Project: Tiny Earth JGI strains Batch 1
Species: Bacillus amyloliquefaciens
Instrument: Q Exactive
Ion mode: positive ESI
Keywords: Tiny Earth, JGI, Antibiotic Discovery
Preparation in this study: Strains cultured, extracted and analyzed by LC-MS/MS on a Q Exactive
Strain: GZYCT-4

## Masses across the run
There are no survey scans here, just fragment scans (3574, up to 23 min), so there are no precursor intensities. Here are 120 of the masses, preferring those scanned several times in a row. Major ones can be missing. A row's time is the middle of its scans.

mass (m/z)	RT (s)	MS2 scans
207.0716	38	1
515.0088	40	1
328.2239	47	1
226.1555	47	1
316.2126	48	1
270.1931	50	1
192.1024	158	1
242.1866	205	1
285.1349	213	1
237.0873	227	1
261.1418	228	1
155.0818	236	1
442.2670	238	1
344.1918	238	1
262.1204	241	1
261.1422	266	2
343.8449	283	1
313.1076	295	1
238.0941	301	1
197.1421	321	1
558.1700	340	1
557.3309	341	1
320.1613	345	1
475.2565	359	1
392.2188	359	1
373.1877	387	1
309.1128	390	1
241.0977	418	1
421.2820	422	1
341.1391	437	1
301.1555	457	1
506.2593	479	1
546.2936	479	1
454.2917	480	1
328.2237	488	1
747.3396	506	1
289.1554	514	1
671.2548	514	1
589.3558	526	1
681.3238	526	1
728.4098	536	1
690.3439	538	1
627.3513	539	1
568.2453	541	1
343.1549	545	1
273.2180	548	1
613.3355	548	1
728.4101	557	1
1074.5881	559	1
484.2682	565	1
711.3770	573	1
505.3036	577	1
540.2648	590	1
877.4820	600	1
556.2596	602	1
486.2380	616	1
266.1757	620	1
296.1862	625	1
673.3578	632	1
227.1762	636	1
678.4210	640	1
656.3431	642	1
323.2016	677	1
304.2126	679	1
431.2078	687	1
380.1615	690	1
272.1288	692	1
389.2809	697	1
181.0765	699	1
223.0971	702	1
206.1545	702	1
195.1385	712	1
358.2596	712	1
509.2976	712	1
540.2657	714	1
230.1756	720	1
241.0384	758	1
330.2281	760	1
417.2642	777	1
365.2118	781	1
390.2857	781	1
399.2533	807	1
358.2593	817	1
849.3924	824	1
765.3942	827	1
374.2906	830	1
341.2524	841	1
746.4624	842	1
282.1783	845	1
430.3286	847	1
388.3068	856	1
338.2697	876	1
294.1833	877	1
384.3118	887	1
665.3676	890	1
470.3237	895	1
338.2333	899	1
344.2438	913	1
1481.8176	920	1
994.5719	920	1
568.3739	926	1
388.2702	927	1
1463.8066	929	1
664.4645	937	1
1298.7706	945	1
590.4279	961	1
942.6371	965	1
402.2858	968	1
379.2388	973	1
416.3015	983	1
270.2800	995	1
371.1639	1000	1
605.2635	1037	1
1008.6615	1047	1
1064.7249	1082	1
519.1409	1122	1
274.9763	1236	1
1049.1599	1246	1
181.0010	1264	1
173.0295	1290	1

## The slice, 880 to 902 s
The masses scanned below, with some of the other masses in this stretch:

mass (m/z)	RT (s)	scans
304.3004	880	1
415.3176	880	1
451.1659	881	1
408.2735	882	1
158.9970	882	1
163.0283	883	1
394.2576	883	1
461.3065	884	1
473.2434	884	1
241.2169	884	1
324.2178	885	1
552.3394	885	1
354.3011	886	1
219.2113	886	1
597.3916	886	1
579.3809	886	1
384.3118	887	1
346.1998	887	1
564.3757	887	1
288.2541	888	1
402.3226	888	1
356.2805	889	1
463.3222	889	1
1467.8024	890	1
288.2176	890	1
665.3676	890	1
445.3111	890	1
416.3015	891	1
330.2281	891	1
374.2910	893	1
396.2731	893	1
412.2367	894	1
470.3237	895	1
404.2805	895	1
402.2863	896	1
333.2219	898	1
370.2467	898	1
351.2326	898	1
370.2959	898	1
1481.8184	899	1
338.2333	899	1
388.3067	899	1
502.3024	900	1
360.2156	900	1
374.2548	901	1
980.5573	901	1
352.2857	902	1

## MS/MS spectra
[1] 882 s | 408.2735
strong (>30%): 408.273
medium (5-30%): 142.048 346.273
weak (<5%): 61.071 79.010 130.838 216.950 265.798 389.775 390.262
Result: Tentative composition C21H39NNaO5+. Estimated probability 0.68.
Peaks:
m/z 142.048 C4H9NNaO3+
m/z 346.273 C20H37NNaO2+
m/z 390.262 C21H37NNaO4+
m/z 408.273 precursor

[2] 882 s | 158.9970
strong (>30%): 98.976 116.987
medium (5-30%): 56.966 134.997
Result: Likely inorganic or metal-containing ion. Estimated probability 0.80.

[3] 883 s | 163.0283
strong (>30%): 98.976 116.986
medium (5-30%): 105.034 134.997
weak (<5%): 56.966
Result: Likely inorganic or metal-containing ion. Estimated probability 0.80.

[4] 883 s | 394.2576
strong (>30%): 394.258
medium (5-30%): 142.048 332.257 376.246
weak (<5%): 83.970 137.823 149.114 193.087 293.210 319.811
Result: C20H37NNaO5+; most likely C20H37NO5 as [M+Na]+. No structure assigned. Estimated probability 0.95.
Peaks:
m/z 142.048 C4H9NNaO3+
m/z 193.087 C11H13O3+
m/z 293.210 C16H30NaO3+
m/z 332.257 C19H35NNaO2+
m/z 376.246 C20H35NNaO4+
m/z 394.258 precursor

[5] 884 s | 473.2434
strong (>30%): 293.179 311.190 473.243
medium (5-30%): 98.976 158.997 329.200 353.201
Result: Mass differences fit C6H10O5 to 311.190, C6H12O6 to 293.179.

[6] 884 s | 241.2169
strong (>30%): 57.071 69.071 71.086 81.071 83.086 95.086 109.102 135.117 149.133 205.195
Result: Composition C15H29O2+; not identified further. May be an in-source fragment. Estimated probability 1.00.
Peaks:
m/z 57.071 C4H9+
m/z 69.071 C5H9+
m/z 71.086 C5H11+
m/z 81.071 C6H9+
m/z 83.086 C6H11+
m/z 95.086 C7H11+
m/z 109.102 C8H13+
m/z 205.195 C15H25+

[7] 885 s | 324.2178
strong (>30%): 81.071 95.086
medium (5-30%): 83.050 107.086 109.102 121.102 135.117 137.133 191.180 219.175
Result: Composition C18H30NO4+; not identified further. Estimated probability 1.00. Class: Prenol lipids.
Peaks:
m/z 81.071 C6H9+
m/z 83.050 C5H7O+
m/z 95.086 C7H11+
m/z 107.086 C8H11+
m/z 109.102 C8H13+
m/z 121.102 C9H13+
m/z 135.117 C10H15+
m/z 137.133 C10H17+
m/z 191.180 C14H23+
m/z 219.175 C15H23O+

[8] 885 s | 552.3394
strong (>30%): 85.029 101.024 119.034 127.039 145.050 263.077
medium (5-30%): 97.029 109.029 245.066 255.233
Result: C26H50NO11+; most likely C26H46O11 as [M+NH4]+. No structure assigned. Estimated probability 0.99.
Peaks:
m/z 85.029 C4H5O2+
m/z 97.029 C5H5O2+
m/z 101.024 C4H5O3+
m/z 109.029 C6H5O2+
m/z 119.034 C4H7O4+
m/z 127.039 C6H7O3+
m/z 145.050 C6H9O4+
m/z 245.066 C10H13O7+
m/z 255.233 C16H31O2+
m/z 263.077 C10H15O8+

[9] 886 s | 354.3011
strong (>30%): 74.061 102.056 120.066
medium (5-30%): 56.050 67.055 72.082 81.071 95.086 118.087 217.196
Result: C21H40NO3+; most likely C21H39NO3 as [M+H]+. No structure assigned. Estimated probability 0.92.
Peaks:
m/z 56.050 C3H6N+
m/z 67.055 C5H7+
m/z 72.082 C4H10N+
m/z 74.061 C3H8NO+
m/z 81.071 C6H9+
m/z 95.086 C7H11+
m/z 102.056 C4H8NO2+
m/z 118.087 C5H12NO2+
m/z 120.066 C4H10NO3+

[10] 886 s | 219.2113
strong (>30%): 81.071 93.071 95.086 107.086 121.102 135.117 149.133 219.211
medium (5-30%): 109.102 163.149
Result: Composition C16H27+; not identified further. Estimated probability 1.00.
Peaks:
m/z 81.071 C6H9+
m/z 93.071 C7H9+
m/z 95.086 C7H11+
m/z 107.086 C8H11+
m/z 109.102 C8H13+
m/z 121.102 C9H13+
m/z 135.117 C10H15+
m/z 149.133 C11H17+
m/z 163.149 C12H19+
m/z 219.211 precursor

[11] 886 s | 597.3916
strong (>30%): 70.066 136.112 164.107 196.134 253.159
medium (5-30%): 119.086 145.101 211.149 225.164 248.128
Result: Tentative composition C35H53N2O6+. Estimated probability 0.88.
Peaks:
m/z 70.066 C4H8N+
m/z 119.086 C9H11+
m/z 136.112 C9H14N+
m/z 145.101 C11H13+
m/z 164.107 C10H14NO+
m/z 196.134 C11H18NO2+
m/z 211.149 C16H19+
m/z 225.164 C17H21+
m/z 253.159 C18H21O+

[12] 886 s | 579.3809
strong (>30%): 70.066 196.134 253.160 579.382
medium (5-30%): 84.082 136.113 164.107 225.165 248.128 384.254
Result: Tentative composition C35H51N2O5+. Estimated probability 0.78.
Peaks:
m/z 70.066 C4H8N+
m/z 84.082 C5H10N+
m/z 136.113 C9H14N+
m/z 164.107 C10H14NO+
m/z 196.134 C11H18NO2+
m/z 225.165 C17H21+
m/z 248.128 C14H18NO3+
m/z 253.160 C18H21O+
m/z 384.254 C24H34NO3+
m/z 579.382 precursor

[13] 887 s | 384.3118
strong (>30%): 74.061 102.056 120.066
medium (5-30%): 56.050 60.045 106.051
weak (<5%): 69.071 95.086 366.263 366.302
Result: Composition C22H42NO4+; not identified further. Estimated probability 1.00. Class: Carboxylic acids and derivatives.
Peaks:
m/z 56.050 C3H6N+
m/z 60.045 C2H6NO+
m/z 69.071 C5H9+
m/z 74.061 C3H8NO+
m/z 95.086 C7H11+
m/z 102.056 C4H8NO2+
m/z 106.051 C3H8NO3+
m/z 120.066 C4H10NO3+
m/z 366.302 C22H40NO3+

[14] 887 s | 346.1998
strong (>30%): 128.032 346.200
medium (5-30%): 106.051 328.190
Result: C18H29NNaO4+; most likely C18H29NO4 as [M+Na]+. No structure assigned. Estimated probability 0.82.
Peaks:
m/z 106.051 C3H8NO3+
m/z 128.032 C3H7NNaO3+
m/z 328.190 C18H27NNaO3+
m/z 346.200 precursor
Candidates for C18H29NO4 [M+Na]+, with the chance of each:
CC(C)=CCCC(C)=CCCC(C)=CC(=O)NC(CO)C(=O)O (in silico) (0.15)
other (0.85)

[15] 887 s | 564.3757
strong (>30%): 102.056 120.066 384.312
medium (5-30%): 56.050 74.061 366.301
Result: Mass differences fit C6H12O6 to 384.312. Tentative formulas, best first: C28H54NO10+ 0.83. Under C28H54NO10+: assigned product ions: 384.312 C22H42NO4+, 366.301 C22H40NO3+.

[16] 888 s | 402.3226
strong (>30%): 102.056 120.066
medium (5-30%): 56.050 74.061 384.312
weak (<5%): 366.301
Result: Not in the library, but it fragments like 3-hydroxyhexadecanoyl threonine (CCCCCCCCCCCCCC(O)CC(=O)NC(C(=O)O)C(C)O) offset by +28.0313 = +C2H4. That gives C22H43NO5 ([M+H]+). Reads as C2H4 more (chain two carbons longer, or two methyls).
Peaks:
m/z 56.050 C3H6N+
m/z 74.061 C3H8NO+
m/z 102.056 C4H8NO2+
m/z 120.066 C4H10NO3+
m/z 366.301 C22H40NO3+
m/z 384.312 C22H42NO4+

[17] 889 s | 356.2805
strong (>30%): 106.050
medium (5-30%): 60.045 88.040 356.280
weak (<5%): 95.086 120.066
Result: Probably FA 17:1 amide of serine, C20H37NO4, as [M+H]+. Estimated probability 0.84.
Peaks:
m/z 60.045 C2H6NO+
m/z 88.040 C3H6NO2+
m/z 106.050 C3H8NO3+
m/z 120.066 C4H10NO3+
m/z 356.280 precursor

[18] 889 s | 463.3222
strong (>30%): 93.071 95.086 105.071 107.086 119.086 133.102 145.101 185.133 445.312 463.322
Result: Tentative composition C31H43O3+. Estimated probability 0.81.
Peaks:
m/z 93.071 C7H9+
m/z 95.086 C7H11+
m/z 105.071 C8H9+
m/z 107.086 C8H11+
m/z 119.086 C9H11+
m/z 133.102 C10H13+
m/z 145.101 C11H13+
m/z 185.133 C14H17+
m/z 445.312 C31H41O2+
m/z 463.322 precursor

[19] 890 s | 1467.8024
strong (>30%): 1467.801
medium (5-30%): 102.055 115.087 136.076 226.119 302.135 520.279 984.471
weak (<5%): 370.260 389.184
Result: Fragments with one fitting formula: 136.076 C8H10NO+, 115.087 C5H11N2O+, 102.055 C4H8NO2+.

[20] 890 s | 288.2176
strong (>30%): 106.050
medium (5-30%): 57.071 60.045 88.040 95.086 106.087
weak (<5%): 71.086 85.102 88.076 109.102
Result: [M+H]+ of C15H29NO4; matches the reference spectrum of C(CO)(NC(=O)CCCCCCCCCCC)C(=O)O. The spectrum does not place double bonds or branches.
Peaks:
m/z 57.071 C4H9+
m/z 60.045 C2H6NO+
m/z 71.086 C5H11+
m/z 85.102 C6H13+
m/z 88.040 C3H6NO2+
m/z 95.086 C7H11+
m/z 106.050 C3H8NO3+
m/z 106.087 C4H12NO2+
m/z 109.102 C8H13+

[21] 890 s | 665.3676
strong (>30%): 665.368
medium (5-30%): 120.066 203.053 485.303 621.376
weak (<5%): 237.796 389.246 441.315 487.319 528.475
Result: Tentative composition C37H54NaO9+.

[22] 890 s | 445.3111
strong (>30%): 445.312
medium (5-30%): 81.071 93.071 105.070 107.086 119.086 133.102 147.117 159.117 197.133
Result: Tentative composition C31H41O2+. Estimated probability 0.55.
Peaks:
m/z 81.071 C6H9+
m/z 93.071 C7H9+
m/z 105.070 C8H9+
m/z 107.086 C8H11+
m/z 119.086 C9H11+
m/z 133.102 C10H13+
m/z 147.117 C11H15+
m/z 159.117 C12H15+
m/z 197.133 C15H17+
m/z 445.312 precursor

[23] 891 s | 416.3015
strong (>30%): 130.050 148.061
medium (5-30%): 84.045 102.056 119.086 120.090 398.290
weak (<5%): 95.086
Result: C22H42NO6+; most likely C22H41NO6 as [M+H]+. No structure assigned. Estimated probability 0.99.
Peaks:
m/z 84.045 C4H6NO+
m/z 95.086 C7H11+
m/z 102.056 C4H8NO2+
m/z 119.086 C9H11+
m/z 130.050 C5H8NO3+
m/z 148.061 C5H10NO4+
m/z 398.290 C22H40NO5+
Candidates for C22H41NO6 [M+H]+, with the chance of each:
CCCCCCCCCCCCCCC(O)CC(=O)NC(CCC(=O)O)C(=O)O (in silico) (0.19)
other (0.81)

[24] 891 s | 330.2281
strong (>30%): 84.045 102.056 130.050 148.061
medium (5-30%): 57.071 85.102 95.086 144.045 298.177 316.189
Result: glutamate dodecanoic acid, C17H31NO5, [M+H]+, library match (level 2). SMILES CCCCCCCCCCCC(=O)NC(CCC(=O)O)C(=O)O The spectrum does not place double bonds or branches.
Peaks:
m/z 57.071 C4H9+
m/z 84.045 C4H6NO+
m/z 85.102 C6H13+
m/z 95.086 C7H11+
m/z 102.056 C4H8NO2+
m/z 130.050 C5H8NO3+
m/z 148.061 C5H10NO4+

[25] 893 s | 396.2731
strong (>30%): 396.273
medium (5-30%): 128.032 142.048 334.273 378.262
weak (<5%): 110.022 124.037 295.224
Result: Composition C20H39NNaO5+; not identified further. Estimated probability 0.99.
Peaks:
m/z 110.022 C3H5NNaO2+
m/z 124.037 C4H7NNaO2+
m/z 128.032 C3H7NNaO3+
m/z 142.048 C4H9NNaO3+
m/z 334.273 C19H37NNaO2+
m/z 378.262 C20H37NNaO4+
m/z 396.273 precursor

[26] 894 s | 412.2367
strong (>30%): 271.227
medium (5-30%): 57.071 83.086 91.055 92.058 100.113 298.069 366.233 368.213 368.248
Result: Fragments with one fitting formula: 100.113 C6H14N+, 91.055 C7H7+, 83.086 C6H11+. Tentative formulas, best first: C18H38NO7S+ 0.11.

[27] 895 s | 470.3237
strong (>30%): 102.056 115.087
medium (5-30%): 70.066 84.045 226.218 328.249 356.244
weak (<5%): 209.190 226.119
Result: C24H44N3O6+; most likely C24H43N3O6 as [M+H]+. No structure assigned. Estimated probability 0.92.
Peaks:
m/z 70.066 C4H8N+
m/z 84.045 C4H6NO+
m/z 102.056 C4H8NO2+
m/z 115.087 C5H11N2O+
m/z 226.119 C10H16N3O3+
m/z 226.218 C14H28NO+
m/z 328.249 C18H34NO4+
m/z 356.244 C19H34NO5+

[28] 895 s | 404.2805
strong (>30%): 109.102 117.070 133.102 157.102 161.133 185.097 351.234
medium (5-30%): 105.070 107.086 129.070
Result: Composition C24H38NO4+; not identified further. Estimated probability 1.00.
Peaks:
m/z 105.070 C8H9+
m/z 107.086 C8H11+
m/z 109.102 C8H13+
m/z 117.070 C9H9+
m/z 129.070 C10H9+
m/z 133.102 C10H13+
m/z 157.102 C12H13+
m/z 161.133 C12H17+
m/z 185.097 C13H13O+
m/z 351.234 C24H31O2+

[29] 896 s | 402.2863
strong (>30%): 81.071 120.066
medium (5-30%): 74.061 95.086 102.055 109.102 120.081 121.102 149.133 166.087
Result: C21H40NO6+; most likely C21H39NO6 as [M+H]+. No structure assigned. Estimated probability 0.74.
Peaks:
m/z 74.061 C3H8NO+
m/z 81.071 C6H9+
m/z 95.086 C7H11+
m/z 102.055 C4H8NO2+
m/z 109.102 C8H13+
m/z 120.066 C4H10NO3+
m/z 120.081 C8H10N+
m/z 121.102 C9H13+
m/z 149.133 C11H17+
m/z 166.087 C9H12NO2+

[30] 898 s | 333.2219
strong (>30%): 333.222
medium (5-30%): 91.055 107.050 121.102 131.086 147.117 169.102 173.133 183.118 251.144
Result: Composition C24H29O+; not identified further. Another ion of the same compound would help confirm this. Estimated probability 0.96.
Peaks:
m/z 91.055 C7H7+
m/z 107.050 C7H7O+
m/z 121.102 C9H13+
m/z 131.086 C10H11+
m/z 147.117 C11H15+
m/z 169.102 C13H13+
m/z 173.133 C13H17+
m/z 183.118 C14H15+
m/z 251.144 C18H19O+
m/z 333.222 precursor

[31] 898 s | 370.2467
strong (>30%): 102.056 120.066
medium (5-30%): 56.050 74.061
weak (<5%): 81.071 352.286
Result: Fragments with one fitting formula: 120.066 C4H10NO3+, 102.056 C4H8NO2+.

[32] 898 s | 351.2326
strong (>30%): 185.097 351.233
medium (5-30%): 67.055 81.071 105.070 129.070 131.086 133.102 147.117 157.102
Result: Composition C24H31O2+; not identified further. Estimated probability 1.00.
Peaks:
m/z 67.055 C5H7+
m/z 81.071 C6H9+
m/z 105.070 C8H9+
m/z 129.070 C10H9+
m/z 131.086 C10H11+
m/z 133.102 C10H13+
m/z 147.117 C11H15+
m/z 157.102 C12H13+
m/z 185.097 C13H13O+
m/z 351.233 precursor

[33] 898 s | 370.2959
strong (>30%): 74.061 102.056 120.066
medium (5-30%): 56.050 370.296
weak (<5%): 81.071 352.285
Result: FA 17:1 amide of threonine, C21H39NO4, [M+H]+ (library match).
Peaks:
m/z 56.050 C3H6N+
m/z 74.061 C3H8NO+
m/z 81.071 C6H9+
m/z 102.056 C4H8NO2+
m/z 120.066 C4H10NO3+
m/z 370.296 precursor

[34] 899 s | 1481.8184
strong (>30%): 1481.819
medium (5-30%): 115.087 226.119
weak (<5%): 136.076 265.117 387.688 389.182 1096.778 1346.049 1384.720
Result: Fragments with one fitting formula: 136.076 C8H10NO+, 115.087 C5H11N2O+.

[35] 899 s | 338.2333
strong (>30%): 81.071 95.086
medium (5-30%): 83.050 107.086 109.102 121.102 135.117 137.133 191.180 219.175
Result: Composition C19H32NO4+; not identified further. Estimated probability 1.00.
Peaks:
m/z 81.071 C6H9+
m/z 83.050 C5H7O+
m/z 95.086 C7H11+
m/z 107.086 C8H11+
m/z 109.102 C8H13+
m/z 121.102 C9H13+
m/z 135.117 C10H15+
m/z 137.133 C10H17+
m/z 191.180 C14H23+
m/z 219.175 C15H23O+

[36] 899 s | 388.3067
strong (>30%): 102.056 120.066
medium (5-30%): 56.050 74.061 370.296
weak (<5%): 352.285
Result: C21H42NO5+; most likely C21H41NO5 as [M+H]+. No structure assigned. Estimated probability 0.97.
Peaks:
m/z 56.050 C3H6N+
m/z 74.061 C3H8NO+
m/z 102.056 C4H8NO2+
m/z 120.066 C4H10NO3+
m/z 352.285 C21H38NO3+
m/z 370.296 C21H40NO4+

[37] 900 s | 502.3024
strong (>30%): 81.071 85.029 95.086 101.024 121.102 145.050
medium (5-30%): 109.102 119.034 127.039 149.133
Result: C25H44NO9+; most likely C25H40O9 as [M+NH4]+. No structure assigned. Estimated probability 0.99.
Peaks:
m/z 81.071 C6H9+
m/z 85.029 C4H5O2+
m/z 95.086 C7H11+
m/z 101.024 C4H5O3+
m/z 109.102 C8H13+
m/z 119.034 C4H7O4+
m/z 121.102 C9H13+
m/z 127.039 C6H7O3+
m/z 145.050 C6H9O4+
m/z 149.133 C11H17+

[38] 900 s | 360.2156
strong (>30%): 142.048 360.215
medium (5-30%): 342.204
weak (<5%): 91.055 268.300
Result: C19H31NNaO4+; most likely C19H31NO4 as [M+Na]+. No structure assigned. Estimated probability 0.96.
Peaks:
m/z 142.048 C4H9NNaO3+
m/z 360.215 precursor

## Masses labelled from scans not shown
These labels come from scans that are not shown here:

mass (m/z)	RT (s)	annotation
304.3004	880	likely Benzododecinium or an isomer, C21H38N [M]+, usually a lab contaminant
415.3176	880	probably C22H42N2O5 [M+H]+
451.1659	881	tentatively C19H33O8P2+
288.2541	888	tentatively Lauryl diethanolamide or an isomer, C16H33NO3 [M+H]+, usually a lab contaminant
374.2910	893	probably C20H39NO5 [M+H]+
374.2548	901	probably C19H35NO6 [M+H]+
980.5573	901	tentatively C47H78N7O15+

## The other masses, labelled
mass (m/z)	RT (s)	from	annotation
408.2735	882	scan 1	tentatively C21H39NNaO5+
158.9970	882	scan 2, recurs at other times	probably an inorganic or metal-containing ion (perhaps background, or a peak's tail)
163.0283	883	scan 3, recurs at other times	probably an inorganic or metal-containing ion (perhaps background, or a peak's tail)
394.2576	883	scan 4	probably C20H37NO5 [M+Na]+
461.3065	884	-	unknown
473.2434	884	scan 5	unknown
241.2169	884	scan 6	C15H29O2+
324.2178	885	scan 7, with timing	probably [M+H]+ of the molecule that gives 346.1998 (C18H29NO4)
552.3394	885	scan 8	probably C26H46O11 [M+NH4]+
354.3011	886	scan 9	probably C21H39NO3 [M+H]+
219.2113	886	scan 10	C16H27+
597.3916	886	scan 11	tentatively C35H53N2O6+
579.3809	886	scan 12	tentatively C35H51N2O5+
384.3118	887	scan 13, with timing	probably [M+H-H2O]+ of the molecule that gives 402.3226 (C22H43NO5)
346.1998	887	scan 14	probably C18H29NO4 [M+Na]+
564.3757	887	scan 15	unknown
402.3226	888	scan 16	probably C22H43NO5 [M+H]+
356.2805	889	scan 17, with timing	likely FA 17:1 amide of serine, C20H37NO4 [M+H]+, though it may just be [M+H-H2O]+ of the molecule that gives 374.2910 (C20H39NO5)
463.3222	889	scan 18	tentatively C31H43O3+
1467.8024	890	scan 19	unknown
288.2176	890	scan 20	putatively CCCCCCCCCCCC(=O)NC(CO)C(=O)O or an isomer, C15H29NO4 [M+H]+
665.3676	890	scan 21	tentatively C37H54NaO9+
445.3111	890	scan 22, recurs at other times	tentatively C31H41O2+ (perhaps background, or a peak's tail)
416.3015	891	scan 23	probably C22H41NO6 [M+H]+
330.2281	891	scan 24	putatively glutamate dodecanoic acid or an isomer, C17H31NO5 [M+H]+
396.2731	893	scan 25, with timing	probably [M+Na]+ of the molecule that gives 374.2910 (C20H39NO5)
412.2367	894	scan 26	unknown
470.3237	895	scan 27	probably C24H43N3O6 [M+H]+
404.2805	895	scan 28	C24H38NO4+
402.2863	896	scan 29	probably C21H39NO6 [M+H]+
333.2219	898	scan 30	probably C24H29O+
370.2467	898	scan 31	unknown
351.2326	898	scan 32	C24H31O2+
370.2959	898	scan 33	putatively FA 17:1 amide of threonine, C21H39NO4 [M+H]+
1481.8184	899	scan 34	unknown
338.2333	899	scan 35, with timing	probably [M+H]+ of the molecule that gives 360.2156 (C19H31NO4)
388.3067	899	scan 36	probably C21H41NO5 [M+H]+
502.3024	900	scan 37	probably C25H40O9 [M+NH4]+
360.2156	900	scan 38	probably C19H31NO4 [M+Na]+
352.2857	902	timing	probably [M+H-H2O]+ of the molecule that gives 370.2959 (putatively FA 17:1 amide of threonine)

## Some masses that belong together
- At 887 s, 2 masses probably come from one molecule, C18H29NO4: 346.1998 [M+Na]+ and 324.2178 [M+H]+.
- At 888 s, 2 masses probably come from one molecule, C22H43NO5: 402.3226 [M+H]+ and 384.3118 [M+H-H2O]+.
- At 893 s, 2 masses probably come from one molecule, C20H39NO5: 374.2910 [M+H]+ and 396.2731 [M+Na]+.
- At 898 s, 2 masses probably come from one molecule, putatively FA 17:1 amide of threonine (C21H39NO4): 370.2959 [M+H]+ and 352.2857 [M+H-H2O]+.
- At 900 s, 2 masses probably come from one molecule, C19H31NO4: 360.2156 [M+Na]+ and 338.2333 [M+H]+.